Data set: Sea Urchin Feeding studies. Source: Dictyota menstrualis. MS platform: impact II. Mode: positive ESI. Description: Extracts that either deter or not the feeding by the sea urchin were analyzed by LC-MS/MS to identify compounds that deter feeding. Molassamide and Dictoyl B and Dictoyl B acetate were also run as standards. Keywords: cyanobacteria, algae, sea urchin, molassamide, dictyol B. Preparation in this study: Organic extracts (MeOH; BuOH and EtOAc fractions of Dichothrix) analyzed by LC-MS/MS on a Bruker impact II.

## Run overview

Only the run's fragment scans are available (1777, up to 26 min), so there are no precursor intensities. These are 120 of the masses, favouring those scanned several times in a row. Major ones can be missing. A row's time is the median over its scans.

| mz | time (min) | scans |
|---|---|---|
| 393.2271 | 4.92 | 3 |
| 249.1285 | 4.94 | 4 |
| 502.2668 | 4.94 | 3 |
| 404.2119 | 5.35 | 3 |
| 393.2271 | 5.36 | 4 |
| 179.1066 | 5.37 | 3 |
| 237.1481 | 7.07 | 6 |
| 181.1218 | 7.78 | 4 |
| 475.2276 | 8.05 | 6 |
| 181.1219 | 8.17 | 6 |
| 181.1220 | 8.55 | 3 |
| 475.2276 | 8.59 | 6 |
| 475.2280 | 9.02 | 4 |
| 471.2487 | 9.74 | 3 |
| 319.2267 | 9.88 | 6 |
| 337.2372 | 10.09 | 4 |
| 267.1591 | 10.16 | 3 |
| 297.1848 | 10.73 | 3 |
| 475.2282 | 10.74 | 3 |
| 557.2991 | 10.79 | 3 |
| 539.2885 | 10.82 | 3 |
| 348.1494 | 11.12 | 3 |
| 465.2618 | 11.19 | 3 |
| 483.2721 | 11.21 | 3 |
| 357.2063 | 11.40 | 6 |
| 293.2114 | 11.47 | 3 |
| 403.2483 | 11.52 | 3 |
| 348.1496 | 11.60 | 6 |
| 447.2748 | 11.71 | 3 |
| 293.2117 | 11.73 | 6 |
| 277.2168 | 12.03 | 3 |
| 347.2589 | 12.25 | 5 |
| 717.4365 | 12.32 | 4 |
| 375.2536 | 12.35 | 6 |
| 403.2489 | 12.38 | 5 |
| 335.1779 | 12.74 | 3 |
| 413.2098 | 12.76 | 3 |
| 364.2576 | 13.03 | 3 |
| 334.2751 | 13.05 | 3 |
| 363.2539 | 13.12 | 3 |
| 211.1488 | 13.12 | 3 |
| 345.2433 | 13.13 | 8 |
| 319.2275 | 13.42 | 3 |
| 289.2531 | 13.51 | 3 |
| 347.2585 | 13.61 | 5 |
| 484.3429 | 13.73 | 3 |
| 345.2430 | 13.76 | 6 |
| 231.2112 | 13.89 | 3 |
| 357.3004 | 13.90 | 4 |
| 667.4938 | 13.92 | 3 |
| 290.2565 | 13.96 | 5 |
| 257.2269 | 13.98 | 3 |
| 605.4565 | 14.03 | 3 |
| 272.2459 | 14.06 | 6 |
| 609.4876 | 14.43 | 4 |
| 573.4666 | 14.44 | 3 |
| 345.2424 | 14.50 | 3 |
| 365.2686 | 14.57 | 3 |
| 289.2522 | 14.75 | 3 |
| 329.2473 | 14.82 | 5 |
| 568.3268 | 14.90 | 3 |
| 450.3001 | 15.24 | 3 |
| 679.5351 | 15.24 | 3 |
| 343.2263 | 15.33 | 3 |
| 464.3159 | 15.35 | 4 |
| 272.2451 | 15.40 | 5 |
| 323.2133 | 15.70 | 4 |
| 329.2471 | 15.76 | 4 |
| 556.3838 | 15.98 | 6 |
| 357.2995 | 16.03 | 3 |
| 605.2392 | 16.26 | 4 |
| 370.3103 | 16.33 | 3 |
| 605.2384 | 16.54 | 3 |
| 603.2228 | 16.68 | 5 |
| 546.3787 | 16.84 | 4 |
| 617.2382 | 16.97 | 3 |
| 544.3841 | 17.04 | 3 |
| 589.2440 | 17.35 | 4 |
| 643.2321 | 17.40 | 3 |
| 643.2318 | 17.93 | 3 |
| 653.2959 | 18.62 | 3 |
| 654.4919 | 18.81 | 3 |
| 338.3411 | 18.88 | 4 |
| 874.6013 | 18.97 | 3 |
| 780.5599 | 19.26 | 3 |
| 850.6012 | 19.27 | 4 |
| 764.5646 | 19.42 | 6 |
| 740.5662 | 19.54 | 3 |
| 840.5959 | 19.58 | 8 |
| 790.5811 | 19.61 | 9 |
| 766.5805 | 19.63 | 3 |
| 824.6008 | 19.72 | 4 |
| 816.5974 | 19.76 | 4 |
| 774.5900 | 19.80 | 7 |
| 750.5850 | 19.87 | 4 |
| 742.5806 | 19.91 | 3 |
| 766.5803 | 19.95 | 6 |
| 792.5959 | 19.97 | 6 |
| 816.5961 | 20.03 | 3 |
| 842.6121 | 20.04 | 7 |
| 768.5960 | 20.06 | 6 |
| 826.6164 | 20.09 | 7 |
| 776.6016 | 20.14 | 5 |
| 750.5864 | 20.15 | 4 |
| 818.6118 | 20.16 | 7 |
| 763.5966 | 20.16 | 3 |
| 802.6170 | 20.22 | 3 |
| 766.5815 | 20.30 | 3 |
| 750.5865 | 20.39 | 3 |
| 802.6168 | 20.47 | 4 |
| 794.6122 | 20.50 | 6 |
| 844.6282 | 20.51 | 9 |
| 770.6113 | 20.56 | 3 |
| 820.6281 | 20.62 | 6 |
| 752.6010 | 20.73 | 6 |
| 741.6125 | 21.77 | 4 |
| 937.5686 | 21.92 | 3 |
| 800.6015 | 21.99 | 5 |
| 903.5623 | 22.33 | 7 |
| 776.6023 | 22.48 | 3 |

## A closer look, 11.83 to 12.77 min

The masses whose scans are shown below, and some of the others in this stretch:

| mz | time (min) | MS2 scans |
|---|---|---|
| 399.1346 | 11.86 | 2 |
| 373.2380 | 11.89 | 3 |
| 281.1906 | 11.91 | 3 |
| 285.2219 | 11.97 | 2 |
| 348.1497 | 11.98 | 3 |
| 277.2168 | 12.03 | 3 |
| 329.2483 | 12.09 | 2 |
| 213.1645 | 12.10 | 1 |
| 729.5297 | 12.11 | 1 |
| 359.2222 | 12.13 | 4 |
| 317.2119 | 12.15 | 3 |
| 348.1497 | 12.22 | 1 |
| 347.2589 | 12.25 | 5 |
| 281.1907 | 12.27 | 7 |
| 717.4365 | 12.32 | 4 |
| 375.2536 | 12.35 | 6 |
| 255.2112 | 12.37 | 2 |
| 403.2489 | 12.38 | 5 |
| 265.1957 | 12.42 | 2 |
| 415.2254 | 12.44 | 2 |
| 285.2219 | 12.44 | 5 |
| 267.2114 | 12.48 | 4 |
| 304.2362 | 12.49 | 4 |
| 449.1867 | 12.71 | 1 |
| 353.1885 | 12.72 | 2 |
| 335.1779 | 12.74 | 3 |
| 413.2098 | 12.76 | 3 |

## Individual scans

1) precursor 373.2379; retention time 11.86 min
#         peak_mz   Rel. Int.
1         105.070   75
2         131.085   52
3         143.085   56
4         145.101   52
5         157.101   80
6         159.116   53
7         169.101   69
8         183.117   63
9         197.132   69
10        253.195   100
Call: The ion is C23H33O4+. Estimated probability 1.00.
Fragment ions: 105.070 C8H9+; 143.085 C11H11+; 197.132 C15H17+ (loss of C8H16O4); 253.195 C19H25+ (loss of C4H8O4)

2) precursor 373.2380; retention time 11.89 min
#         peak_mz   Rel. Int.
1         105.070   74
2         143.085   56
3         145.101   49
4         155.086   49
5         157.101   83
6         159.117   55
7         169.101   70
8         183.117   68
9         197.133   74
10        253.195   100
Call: The ion is C23H33O4+. Estimated probability 1.00.
Fragment ions: 105.070 C8H9+; 143.085 C11H11+; 155.086 C12H11+; 197.133 C15H17+ (loss of C8H16O4); 253.195 C19H25+ (loss of C4H8O4)

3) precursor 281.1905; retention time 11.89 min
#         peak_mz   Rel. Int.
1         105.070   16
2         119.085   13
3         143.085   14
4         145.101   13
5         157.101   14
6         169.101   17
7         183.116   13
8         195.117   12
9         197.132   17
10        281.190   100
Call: The ion is C20H25O+. Estimated probability 0.94.
Fragment ions: 105.070 C8H9+ (loss of C12H16O); 119.085 C9H11+ (loss of C11H14O); 143.085 C11H11+ (loss of C9H14O); 195.117 C15H15+ (loss of C5H10O); 197.132 C15H17+ (loss of C5H8O); 281.190 C20H25O+ precursor

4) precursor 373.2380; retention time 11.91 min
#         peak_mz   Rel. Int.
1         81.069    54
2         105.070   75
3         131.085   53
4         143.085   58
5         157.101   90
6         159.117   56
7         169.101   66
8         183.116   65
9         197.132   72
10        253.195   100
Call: The ion is C23H33O4+. Estimated probability 1.00.
Fragment ions: 81.069 C6H9+; 105.070 C8H9+; 143.085 C11H11+; 197.132 C15H17+ (loss of C8H16O4); 253.195 C19H25+ (loss of C4H8O4)

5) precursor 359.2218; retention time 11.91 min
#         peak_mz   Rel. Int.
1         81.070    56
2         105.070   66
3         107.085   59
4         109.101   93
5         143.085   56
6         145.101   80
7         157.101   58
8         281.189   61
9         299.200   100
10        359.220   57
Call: The ion is C22H31O4+. Estimated probability 1.00.
Fragment ions: 81.070 C6H9+; 105.070 C8H9+; 107.085 C8H11+; 109.101 C8H13+; 143.085 C11H11+; 281.189 C20H25O+ (loss of C2H6O3); 299.200 C20H27O2+ (loss of C2H4O2); 359.220 C22H31O4+ precursor

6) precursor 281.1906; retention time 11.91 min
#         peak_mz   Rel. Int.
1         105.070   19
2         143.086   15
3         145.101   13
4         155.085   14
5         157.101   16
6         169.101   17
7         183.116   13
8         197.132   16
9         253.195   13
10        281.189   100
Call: The ion is C20H25O+. Estimated probability 0.94.
Fragment ions: 105.070 C8H9+ (loss of C12H16O); 143.086 C11H11+ (loss of C9H14O); 155.085 C12H11+ (loss of C8H14O); 197.132 C15H17+ (loss of C5H8O); 253.195 C19H25+ (loss of CO); 281.189 C20H25O+ precursor

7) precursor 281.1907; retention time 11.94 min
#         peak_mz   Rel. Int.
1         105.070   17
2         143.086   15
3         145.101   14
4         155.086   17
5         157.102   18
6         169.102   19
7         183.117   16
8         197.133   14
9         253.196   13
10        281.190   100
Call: The ion is C20H25O+. Estimated probability 0.94.
Fragment ions: 105.070 C8H9+ (loss of C12H16O); 155.086 C12H11+ (loss of C8H14O); 197.133 C15H17+ (loss of C5H8O); 253.196 C19H25+ (loss of CO); 281.190 C20H25O+ precursor

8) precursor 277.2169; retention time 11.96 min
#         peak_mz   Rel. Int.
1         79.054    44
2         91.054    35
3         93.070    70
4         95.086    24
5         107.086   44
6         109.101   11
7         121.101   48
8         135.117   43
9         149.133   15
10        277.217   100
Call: The ion is C18H29O2+. Estimated probability 1.00.
Fragment ions: 79.054 C6H7+ (loss of C12H22O2); 91.054 C7H7+ (loss of C11H22O2); 93.070 C7H9+ (loss of C11H20O2); 95.086 C7H11+ (loss of C11H18O2); 107.086 C8H11+ (loss of C10H18O2); 109.101 C8H13+ (loss of C10H16O2); 135.117 C10H15+ (loss of C8H14O2); 149.133 C11H17+ (loss of C7H12O2); 277.217 C18H29O2+ precursor

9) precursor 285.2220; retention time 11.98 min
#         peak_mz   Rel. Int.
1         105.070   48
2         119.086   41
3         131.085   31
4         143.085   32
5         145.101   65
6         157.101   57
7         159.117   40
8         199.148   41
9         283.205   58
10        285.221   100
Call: The ion is C20H29O+. Estimated probability 1.00.
Fragment ions: 105.070 C8H9+ (loss of C12H20O); 119.086 C9H11+ (loss of C11H18O); 143.085 C11H11+ (loss of C9H18O); 199.148 C15H19+ (loss of C5H10O); 285.221 C20H29O+ precursor

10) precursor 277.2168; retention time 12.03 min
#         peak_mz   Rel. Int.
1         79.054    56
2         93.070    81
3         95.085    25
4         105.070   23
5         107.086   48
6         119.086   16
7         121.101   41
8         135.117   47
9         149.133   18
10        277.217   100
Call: The ion is C18H29O2+. Estimated probability 1.00.
Fragment ions: 79.054 C6H7+ (loss of C12H22O2); 93.070 C7H9+ (loss of C11H20O2); 95.085 C7H11+ (loss of C11H18O2); 105.070 C8H9+ (loss of C10H20O2); 107.086 C8H11+ (loss of C10H18O2); 119.086 C9H11+ (loss of C9H18O2); 135.117 C10H15+ (loss of C8H14O2); 149.133 C11H17+ (loss of C7H12O2); 277.217 C18H29O2+ precursor

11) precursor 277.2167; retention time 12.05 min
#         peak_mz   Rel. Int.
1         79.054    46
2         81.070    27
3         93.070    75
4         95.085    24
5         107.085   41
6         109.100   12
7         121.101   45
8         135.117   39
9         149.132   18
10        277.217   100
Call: The ion is C18H29O2+. Estimated probability 1.00.
Fragment ions: 79.054 C6H7+ (loss of C12H22O2); 81.070 C6H9+ (loss of C12H20O2); 93.070 C7H9+ (loss of C11H20O2); 95.085 C7H11+ (loss of C11H18O2); 107.085 C8H11+ (loss of C10H18O2); 109.100 C8H13+ (loss of C10H16O2); 135.117 C10H15+ (loss of C8H14O2); 149.132 C11H17+ (loss of C7H12O2); 277.217 C18H29O2+ precursor

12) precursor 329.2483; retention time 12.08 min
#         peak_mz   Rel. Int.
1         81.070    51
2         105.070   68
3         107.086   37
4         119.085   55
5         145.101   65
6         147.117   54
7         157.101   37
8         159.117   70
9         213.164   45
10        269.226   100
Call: The ion is C22H33O2+. Estimated probability 1.00.
Fragment ions: 81.070 C6H9+; 105.070 C8H9+; 107.086 C8H11+; 119.085 C9H11+; 213.164 C16H21+ (loss of C6H12O2); 269.226 C20H29+ (loss of C2H4O2)

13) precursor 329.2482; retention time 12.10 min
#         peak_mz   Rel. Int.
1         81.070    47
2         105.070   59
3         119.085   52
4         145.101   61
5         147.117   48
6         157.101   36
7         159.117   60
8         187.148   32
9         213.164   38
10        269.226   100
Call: The ion is C22H33O2+. Estimated probability 1.00.
Fragment ions: 81.070 C6H9+; 105.070 C8H9+; 119.085 C9H11+; 187.148 C14H19+ (loss of C8H14O2); 213.164 C16H21+ (loss of C6H12O2); 269.226 C20H29+ (loss of C2H4O2)

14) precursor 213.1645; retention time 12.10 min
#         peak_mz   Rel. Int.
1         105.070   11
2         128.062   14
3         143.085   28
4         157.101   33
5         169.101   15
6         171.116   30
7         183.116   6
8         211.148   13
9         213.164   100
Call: The ion is C16H21+. Estimated probability 0.99.
Fragment ions: 105.070 C8H9+ (loss of C8H12); 128.062 C10H8+•; 143.085 C11H11+ (loss of C5H10); 213.164 C16H21+ precursor

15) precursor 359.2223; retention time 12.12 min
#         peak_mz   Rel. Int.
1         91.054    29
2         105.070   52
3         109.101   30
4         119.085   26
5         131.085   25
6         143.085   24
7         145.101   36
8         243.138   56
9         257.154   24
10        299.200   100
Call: The ion is C22H31O4+. Estimated probability 1.00.
Fragment ions: 91.054 C7H7+; 105.070 C8H9+; 109.101 C8H13+; 119.085 C9H11+; 143.085 C11H11+; 243.138 C16H19O2+ (loss of C6H12O2); 257.154 C17H21O2+ (loss of C5H10O2); 299.200 C20H27O2+ (loss of C2H4O2)

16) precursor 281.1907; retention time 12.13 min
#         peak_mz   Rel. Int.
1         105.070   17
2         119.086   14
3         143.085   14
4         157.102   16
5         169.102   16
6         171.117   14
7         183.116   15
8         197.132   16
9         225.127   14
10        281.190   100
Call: The ion is C20H25O+. Estimated probability 0.94.
Fragment ions: 105.070 C8H9+ (loss of C12H16O); 119.086 C9H11+ (loss of C11H14O); 143.085 C11H11+ (loss of C9H14O); 197.132 C15H17+ (loss of C5H8O); 225.127 C16H17O+ (loss of C4H8); 281.190 C20H25O+ precursor

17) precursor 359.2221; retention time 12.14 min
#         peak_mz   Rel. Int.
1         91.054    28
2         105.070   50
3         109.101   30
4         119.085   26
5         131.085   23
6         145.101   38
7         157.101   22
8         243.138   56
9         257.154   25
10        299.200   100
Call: The ion is C22H31O4+. Estimated probability 1.00.
Fragment ions: 91.054 C7H7+; 105.070 C8H9+; 109.101 C8H13+; 119.085 C9H11+; 243.138 C16H19O2+ (loss of C6H12O2); 257.154 C17H21O2+ (loss of C5H10O2); 299.200 C20H27O2+ (loss of C2H4O2)

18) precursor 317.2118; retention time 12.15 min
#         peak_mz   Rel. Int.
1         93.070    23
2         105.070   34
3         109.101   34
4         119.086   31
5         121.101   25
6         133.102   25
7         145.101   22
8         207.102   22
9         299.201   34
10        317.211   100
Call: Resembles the [M+H-2H2O]+ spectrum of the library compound (CC1CCC2(CO)C(C(=O)O)=CCCC2C1(C)CCC(CO)CCO, m/z 319.2268); the precursor differs by -H2. That gives C20H29O3+. The scaffold is a hypothesis.
Fragment ions: 93.070 C7H9+; 105.070 C8H9+; 109.101 C8H13+; 119.086 C9H11+ (loss of C11H18O3); 299.201 C20H27O2+ (loss of H2O); 317.211 C20H29O3+ precursor

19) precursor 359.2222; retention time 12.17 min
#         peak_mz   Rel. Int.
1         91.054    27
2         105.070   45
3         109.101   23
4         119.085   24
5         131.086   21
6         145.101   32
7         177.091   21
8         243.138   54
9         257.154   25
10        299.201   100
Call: The ion is C22H31O4+. Estimated probability 1.00.
Fragment ions: 91.054 C7H7+; 105.070 C8H9+; 109.101 C8H13+; 119.085 C9H11+; 177.091 C11H13O2+ (loss of C11H18O2); 243.138 C16H19O2+ (loss of C6H12O2); 257.154 C17H21O2+ (loss of C5H10O2); 299.201 C20H27O2+ (loss of C2H4O2)

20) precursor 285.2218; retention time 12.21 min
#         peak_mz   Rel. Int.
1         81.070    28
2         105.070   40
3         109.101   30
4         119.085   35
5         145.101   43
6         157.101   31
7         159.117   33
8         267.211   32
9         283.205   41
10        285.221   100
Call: The ion is C20H29O+. Estimated probability 1.00.
Fragment ions: 81.070 C6H9+; 105.070 C8H9+ (loss of C12H20O); 109.101 C8H13+ (loss of C12H16O); 119.085 C9H11+ (loss of C11H18O); 267.211 C20H27+ (loss of H2O); 285.221 C20H29O+ precursor

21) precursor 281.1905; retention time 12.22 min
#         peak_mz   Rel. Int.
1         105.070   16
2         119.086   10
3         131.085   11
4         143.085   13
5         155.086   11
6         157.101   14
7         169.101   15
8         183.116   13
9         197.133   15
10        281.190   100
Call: The ion is C20H25O+. Estimated probability 0.94.
Fragment ions: 105.070 C8H9+ (loss of C12H16O); 119.086 C9H11+ (loss of C11H14O); 143.085 C11H11+ (loss of C9H14O); 155.086 C12H11+ (loss of C8H14O); 197.133 C15H17+ (loss of C5H8O); 281.190 C20H25O+ precursor

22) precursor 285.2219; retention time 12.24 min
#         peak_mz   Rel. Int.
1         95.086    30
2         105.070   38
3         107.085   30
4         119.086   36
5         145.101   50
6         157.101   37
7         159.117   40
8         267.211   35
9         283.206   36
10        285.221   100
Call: The ion is C20H29O+. Estimated probability 1.00.
Fragment ions: 95.086 C7H11+ (loss of C13H18O); 105.070 C8H9+ (loss of C12H20O); 107.085 C8H11+ (loss of C12H18O); 119.086 C9H11+ (loss of C11H18O); 267.211 C20H27+ (loss of H2O); 285.221 C20H29O+ precursor

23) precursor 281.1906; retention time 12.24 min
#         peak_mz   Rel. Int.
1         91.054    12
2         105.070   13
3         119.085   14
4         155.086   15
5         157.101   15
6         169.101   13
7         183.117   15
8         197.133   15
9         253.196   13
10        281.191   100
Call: The ion is C20H25O+. Estimated probability 0.94.
Fragment ions: 91.054 C7H7+ (loss of C13H18O); 105.070 C8H9+ (loss of C12H16O); 119.085 C9H11+ (loss of C11H14O); 155.086 C12H11+ (loss of C8H14O); 197.133 C15H17+ (loss of C5H8O); 253.196 C19H25+ (loss of CO); 281.191 C20H25O+ precursor

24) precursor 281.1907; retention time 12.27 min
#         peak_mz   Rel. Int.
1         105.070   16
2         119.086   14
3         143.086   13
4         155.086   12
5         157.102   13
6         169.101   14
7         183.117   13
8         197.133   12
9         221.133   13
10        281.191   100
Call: The ion is C20H25O+. Estimated probability 0.94.
Fragment ions: 105.070 C8H9+ (loss of C12H16O); 119.086 C9H11+ (loss of C11H14O); 143.086 C11H11+ (loss of C9H14O); 155.086 C12H11+ (loss of C8H14O); 221.133 C17H17+ (loss of C3H8O); 281.191 C20H25O+ precursor

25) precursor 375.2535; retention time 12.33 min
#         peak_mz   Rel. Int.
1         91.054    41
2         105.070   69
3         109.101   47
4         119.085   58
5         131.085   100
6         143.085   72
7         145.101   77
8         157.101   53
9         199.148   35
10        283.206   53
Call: Ion C23H35O4+, likely [M+H]+ of C23H34O4; structure open. Estimated probability 0.78.
Fragment ions: 91.054 C7H7+; 105.070 C8H9+; 109.101 C8H13+; 119.085 C9H11+; 143.085 C11H11+; 199.148 C15H19+ (loss of C8H16O4); 283.206 C20H27O+ (loss of C3H8O3)

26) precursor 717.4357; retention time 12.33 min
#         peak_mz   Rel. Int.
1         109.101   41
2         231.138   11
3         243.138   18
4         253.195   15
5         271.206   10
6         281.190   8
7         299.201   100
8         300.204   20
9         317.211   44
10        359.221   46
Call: Best ion formula, uncertain: C44H61O8+. Estimated probability 0.81.
Chance of each structure for C22H30O4 [2M+H]+: C=C(C)C=CCC(C)C1C2=C(C(=O)OC2)C2CC2C(C)CC1OC(C)=O (in silico) (0.07); C=C(C)C(CC=C1C(=O)OCC2C(=C)CCC=C(C)CCC12)OC(C)=O (0.04); other (0.89)
Fragment ions: 109.101 C8H13+; 231.138 C15H19O2+; 243.138 C16H19O2+; 253.195 C19H25+; 271.206 C19H27O+; 281.190 C20H25O+; 299.201 C20H27O2+; 317.211 C20H29O3+; 359.221 C22H31O4+

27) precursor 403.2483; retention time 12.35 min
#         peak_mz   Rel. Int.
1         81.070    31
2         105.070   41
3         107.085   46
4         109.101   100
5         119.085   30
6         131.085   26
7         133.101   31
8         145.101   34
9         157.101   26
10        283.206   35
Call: Ion C24H35O5+, likely [M+H]+ of C24H34O5; structure open. Estimated probability 0.84.
Fragment ions: 81.070 C6H9+; 105.070 C8H9+; 107.085 C8H11+; 109.101 C8H13+; 119.085 C9H11+; 283.206 C20H27O+ (loss of C4H8O4)

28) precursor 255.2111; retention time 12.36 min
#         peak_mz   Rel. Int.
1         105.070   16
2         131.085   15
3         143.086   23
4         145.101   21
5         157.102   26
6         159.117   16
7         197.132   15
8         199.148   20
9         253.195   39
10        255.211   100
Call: The ion is C19H27+. Estimated probability 1.00.
Fragment ions: 105.070 C8H9+ (loss of C11H18); 143.086 C11H11+ (loss of C8H16); 197.132 C15H17+ (loss of C4H10); 199.148 C15H19+ (loss of C4H8); 255.211 C19H27+ precursor

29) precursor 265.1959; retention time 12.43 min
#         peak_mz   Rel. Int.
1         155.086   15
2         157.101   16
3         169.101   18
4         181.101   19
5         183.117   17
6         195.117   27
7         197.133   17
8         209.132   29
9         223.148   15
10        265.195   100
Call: Best ion formula, uncertain: C20H25+. Estimated probability 0.87.
Fragment ions: 155.086 C12H11+ (loss of C8H14); 181.101 C14H13+ (loss of C6H12); 195.117 C15H15+ (loss of C5H10); 197.133 C15H17+ (loss of C5H8); 209.132 C16H17+ (loss of C4H8); 223.148 C17H19+ (loss of C3H6); 265.195 C20H25+ precursor

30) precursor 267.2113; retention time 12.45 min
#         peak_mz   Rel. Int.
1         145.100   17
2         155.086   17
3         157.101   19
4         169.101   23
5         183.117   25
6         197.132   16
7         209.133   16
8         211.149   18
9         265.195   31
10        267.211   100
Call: The ion is C20H27+. Estimated probability 1.00.
Fragment ions: 155.086 C12H11+ (loss of C8H16); 197.132 C15H17+ (loss of C5H10); 209.133 C16H17+ (loss of C4H10); 267.211 C20H27+ precursor

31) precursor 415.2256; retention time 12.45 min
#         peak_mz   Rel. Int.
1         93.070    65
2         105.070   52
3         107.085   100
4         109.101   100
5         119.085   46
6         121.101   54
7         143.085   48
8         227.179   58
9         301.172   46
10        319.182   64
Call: Formula candidates: C20H35N2O5S+ 0.56. Top candidate: [M+H]+ of C20H34N2O5S. If C20H35N2O5S+: assigned product ions: 319.182 C18H27N2OS+, 301.172 C18H25N2S+, 227.179 C17H23+, 143.085 C11H11+, 119.085 C9H11+, 109.101 C8H13+, 107.085 C8H11+, 105.070 C8H9+, 93.070 C7H9+.

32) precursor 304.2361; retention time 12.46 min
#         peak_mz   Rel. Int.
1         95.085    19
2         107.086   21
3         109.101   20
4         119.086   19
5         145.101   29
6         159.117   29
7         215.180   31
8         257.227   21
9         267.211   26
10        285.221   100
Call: By mass alone: 109.101 C8H13+, 107.086 C8H11+, 95.085 C7H11+.

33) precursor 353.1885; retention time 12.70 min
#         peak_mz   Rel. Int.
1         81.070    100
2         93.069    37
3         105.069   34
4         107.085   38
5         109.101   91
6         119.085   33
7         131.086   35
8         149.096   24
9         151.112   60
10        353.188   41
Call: Formula candidates: C26H25O+ 0.67. If C26H25O+: fragments: 151.112 C10H15O+, 149.096 C10H13O+, 119.085 C9H11+, 109.101 C8H13+, 107.085 C8H11+, 105.069 C8H9+, 93.069 C7H9+, 81.070 C6H9+.

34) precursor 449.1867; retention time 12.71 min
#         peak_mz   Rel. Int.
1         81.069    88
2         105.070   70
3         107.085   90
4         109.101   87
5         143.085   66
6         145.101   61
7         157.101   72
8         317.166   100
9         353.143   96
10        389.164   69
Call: Losses from the precursor: C2H4O2 to 389.164. Formula candidates: C27H30O4P+ 0.53; C17H29N4O10+ 0.36. Top candidate: [M+H]+ of C27H29O4P. If C27H30O4P+: peaks explained: 143.085 C11H11+, 109.101 C8H13+, 107.085 C8H11+, 105.070 C8H9+, 81.069 C6H9+.

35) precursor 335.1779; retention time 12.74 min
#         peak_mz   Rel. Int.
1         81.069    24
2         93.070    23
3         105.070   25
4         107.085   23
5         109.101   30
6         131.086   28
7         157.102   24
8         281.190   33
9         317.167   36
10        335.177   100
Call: Losses from the precursor: H2O to 317.167. By mass alone: 109.101 C8H13+, 107.085 C8H11+, 105.070 C8H9+, 93.070 C7H9+, 81.069 C6H9+.

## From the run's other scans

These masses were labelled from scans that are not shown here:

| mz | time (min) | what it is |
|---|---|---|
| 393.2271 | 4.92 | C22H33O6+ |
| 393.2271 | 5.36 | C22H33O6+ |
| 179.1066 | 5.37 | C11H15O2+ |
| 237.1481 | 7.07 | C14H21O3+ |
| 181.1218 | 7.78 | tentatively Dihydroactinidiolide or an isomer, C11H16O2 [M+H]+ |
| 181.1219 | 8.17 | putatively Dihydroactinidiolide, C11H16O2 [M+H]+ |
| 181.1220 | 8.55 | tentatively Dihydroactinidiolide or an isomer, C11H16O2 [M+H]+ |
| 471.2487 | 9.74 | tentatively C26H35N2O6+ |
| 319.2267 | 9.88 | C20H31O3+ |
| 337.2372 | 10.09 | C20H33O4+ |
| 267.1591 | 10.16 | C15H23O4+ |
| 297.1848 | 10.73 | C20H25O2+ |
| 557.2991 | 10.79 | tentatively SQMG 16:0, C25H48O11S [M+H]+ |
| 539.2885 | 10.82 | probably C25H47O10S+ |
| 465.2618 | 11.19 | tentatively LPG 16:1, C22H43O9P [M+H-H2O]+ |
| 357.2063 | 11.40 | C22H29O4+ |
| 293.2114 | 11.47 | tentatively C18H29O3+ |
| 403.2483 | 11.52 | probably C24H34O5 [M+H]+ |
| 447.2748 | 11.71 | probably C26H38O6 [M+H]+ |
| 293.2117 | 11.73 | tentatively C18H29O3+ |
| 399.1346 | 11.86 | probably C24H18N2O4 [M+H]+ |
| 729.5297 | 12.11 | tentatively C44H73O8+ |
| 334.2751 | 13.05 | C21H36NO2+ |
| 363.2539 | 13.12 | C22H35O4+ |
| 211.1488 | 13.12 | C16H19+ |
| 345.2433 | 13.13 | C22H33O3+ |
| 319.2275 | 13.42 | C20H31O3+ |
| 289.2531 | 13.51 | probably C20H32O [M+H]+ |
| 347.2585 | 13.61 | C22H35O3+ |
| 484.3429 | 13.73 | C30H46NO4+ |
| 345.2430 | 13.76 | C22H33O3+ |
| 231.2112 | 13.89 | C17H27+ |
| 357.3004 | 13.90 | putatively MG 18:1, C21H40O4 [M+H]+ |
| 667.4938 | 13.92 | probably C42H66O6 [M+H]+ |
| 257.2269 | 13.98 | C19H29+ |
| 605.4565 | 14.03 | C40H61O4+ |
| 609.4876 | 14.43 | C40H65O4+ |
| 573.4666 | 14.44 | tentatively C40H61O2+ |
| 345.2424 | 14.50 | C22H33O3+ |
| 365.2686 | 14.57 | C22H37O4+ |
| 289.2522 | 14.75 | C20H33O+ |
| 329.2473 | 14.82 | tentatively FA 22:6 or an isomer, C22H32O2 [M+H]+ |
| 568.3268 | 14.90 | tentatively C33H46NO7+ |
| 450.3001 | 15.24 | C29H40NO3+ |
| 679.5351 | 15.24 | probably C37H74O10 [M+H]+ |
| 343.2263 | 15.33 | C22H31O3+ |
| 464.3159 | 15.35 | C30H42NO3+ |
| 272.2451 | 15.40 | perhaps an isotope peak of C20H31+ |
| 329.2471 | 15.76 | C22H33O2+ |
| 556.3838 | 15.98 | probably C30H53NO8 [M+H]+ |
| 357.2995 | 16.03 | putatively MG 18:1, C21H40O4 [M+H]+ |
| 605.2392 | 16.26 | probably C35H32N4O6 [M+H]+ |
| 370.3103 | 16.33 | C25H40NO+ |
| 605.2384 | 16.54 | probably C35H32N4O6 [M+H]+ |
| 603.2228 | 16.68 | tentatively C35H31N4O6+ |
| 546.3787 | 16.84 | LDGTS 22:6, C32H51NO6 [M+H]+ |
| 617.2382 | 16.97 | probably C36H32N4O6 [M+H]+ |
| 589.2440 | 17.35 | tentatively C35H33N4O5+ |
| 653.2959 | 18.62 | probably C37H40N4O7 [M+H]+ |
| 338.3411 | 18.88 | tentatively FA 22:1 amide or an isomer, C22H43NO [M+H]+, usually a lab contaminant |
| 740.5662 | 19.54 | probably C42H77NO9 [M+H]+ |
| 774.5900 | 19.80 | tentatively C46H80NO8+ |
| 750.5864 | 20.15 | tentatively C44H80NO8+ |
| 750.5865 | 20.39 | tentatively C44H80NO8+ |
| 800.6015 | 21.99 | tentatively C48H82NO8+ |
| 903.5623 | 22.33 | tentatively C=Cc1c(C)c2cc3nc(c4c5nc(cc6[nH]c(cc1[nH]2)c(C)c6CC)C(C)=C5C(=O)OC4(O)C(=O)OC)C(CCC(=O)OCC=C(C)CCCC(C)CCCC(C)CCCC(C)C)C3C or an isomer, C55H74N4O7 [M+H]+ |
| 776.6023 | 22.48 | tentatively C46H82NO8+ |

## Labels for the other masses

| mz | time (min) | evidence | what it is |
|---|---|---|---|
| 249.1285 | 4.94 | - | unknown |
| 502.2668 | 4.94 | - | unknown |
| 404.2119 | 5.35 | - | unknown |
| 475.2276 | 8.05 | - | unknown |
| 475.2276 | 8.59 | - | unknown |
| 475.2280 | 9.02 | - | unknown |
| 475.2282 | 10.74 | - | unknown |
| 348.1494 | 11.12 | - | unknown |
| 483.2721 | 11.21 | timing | probably [M+H]+ of the molecule that gives 465.2618 (tentatively LPG 16:1) |
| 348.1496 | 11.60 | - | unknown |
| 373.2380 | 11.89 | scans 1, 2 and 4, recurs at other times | C23H33O4+ (perhaps background, or a peak's tail) |
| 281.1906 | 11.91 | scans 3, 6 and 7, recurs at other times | C20H25O+ (perhaps background, or a peak's tail) |
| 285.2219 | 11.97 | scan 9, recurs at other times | C20H29O+ (perhaps background, or a peak's tail) |
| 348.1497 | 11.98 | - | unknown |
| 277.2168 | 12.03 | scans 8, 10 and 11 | C18H29O2+ |
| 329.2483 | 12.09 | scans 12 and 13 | C22H33O2+ |
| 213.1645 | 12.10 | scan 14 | C16H21+ |
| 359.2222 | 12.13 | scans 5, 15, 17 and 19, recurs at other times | C22H31O4+ (perhaps background, or a peak's tail) |
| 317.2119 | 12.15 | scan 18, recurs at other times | C20H29O3+ (perhaps background, or a peak's tail) |
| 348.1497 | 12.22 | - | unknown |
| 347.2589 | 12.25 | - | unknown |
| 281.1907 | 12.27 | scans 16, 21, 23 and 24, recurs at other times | C20H25O+ (perhaps background, or a peak's tail) |
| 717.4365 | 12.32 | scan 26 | tentatively C44H61O8+ |
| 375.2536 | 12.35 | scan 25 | probably C23H34O4 [M+H]+ |
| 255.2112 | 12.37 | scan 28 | C19H27+ |
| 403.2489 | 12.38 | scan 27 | probably C24H34O5 [M+H]+ |
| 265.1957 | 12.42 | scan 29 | tentatively C20H25+ |
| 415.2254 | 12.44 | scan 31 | unknown |
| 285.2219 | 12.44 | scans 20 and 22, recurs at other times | C20H29O+ (perhaps background, or a peak's tail) |
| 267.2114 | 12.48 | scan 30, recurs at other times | C20H27+ (perhaps background, or a peak's tail) |
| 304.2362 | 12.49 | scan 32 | unknown |
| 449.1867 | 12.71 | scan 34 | unknown |
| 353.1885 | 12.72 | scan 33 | unknown |
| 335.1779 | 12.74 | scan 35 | unknown |
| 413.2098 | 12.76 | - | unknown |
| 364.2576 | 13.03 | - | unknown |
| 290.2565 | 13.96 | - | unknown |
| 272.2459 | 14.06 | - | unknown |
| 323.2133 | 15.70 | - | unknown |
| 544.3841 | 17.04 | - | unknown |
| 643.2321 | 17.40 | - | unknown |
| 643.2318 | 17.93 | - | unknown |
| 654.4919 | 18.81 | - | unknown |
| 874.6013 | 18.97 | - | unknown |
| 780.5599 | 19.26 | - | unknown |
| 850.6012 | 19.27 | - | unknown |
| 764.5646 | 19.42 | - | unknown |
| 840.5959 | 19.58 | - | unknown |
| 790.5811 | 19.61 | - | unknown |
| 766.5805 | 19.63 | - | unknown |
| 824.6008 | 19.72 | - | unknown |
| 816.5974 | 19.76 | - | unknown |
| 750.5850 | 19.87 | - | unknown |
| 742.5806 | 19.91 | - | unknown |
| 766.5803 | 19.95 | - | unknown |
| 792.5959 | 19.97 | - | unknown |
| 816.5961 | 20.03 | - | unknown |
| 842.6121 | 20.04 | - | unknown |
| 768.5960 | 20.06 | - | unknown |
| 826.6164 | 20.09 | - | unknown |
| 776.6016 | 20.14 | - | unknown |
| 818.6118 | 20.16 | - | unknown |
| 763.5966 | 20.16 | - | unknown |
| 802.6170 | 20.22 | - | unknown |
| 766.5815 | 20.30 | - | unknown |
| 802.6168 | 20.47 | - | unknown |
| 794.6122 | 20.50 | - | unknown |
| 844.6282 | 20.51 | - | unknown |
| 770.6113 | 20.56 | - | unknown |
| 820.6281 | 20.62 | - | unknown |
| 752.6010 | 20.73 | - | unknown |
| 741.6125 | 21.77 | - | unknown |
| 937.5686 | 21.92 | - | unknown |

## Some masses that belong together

- At 11.19 min, 2 masses probably come from one molecule, tentatively LPG 16:1 (C22H43O9P): 465.2618 [M+H-H2O]+ and 483.2721 [M+H]+.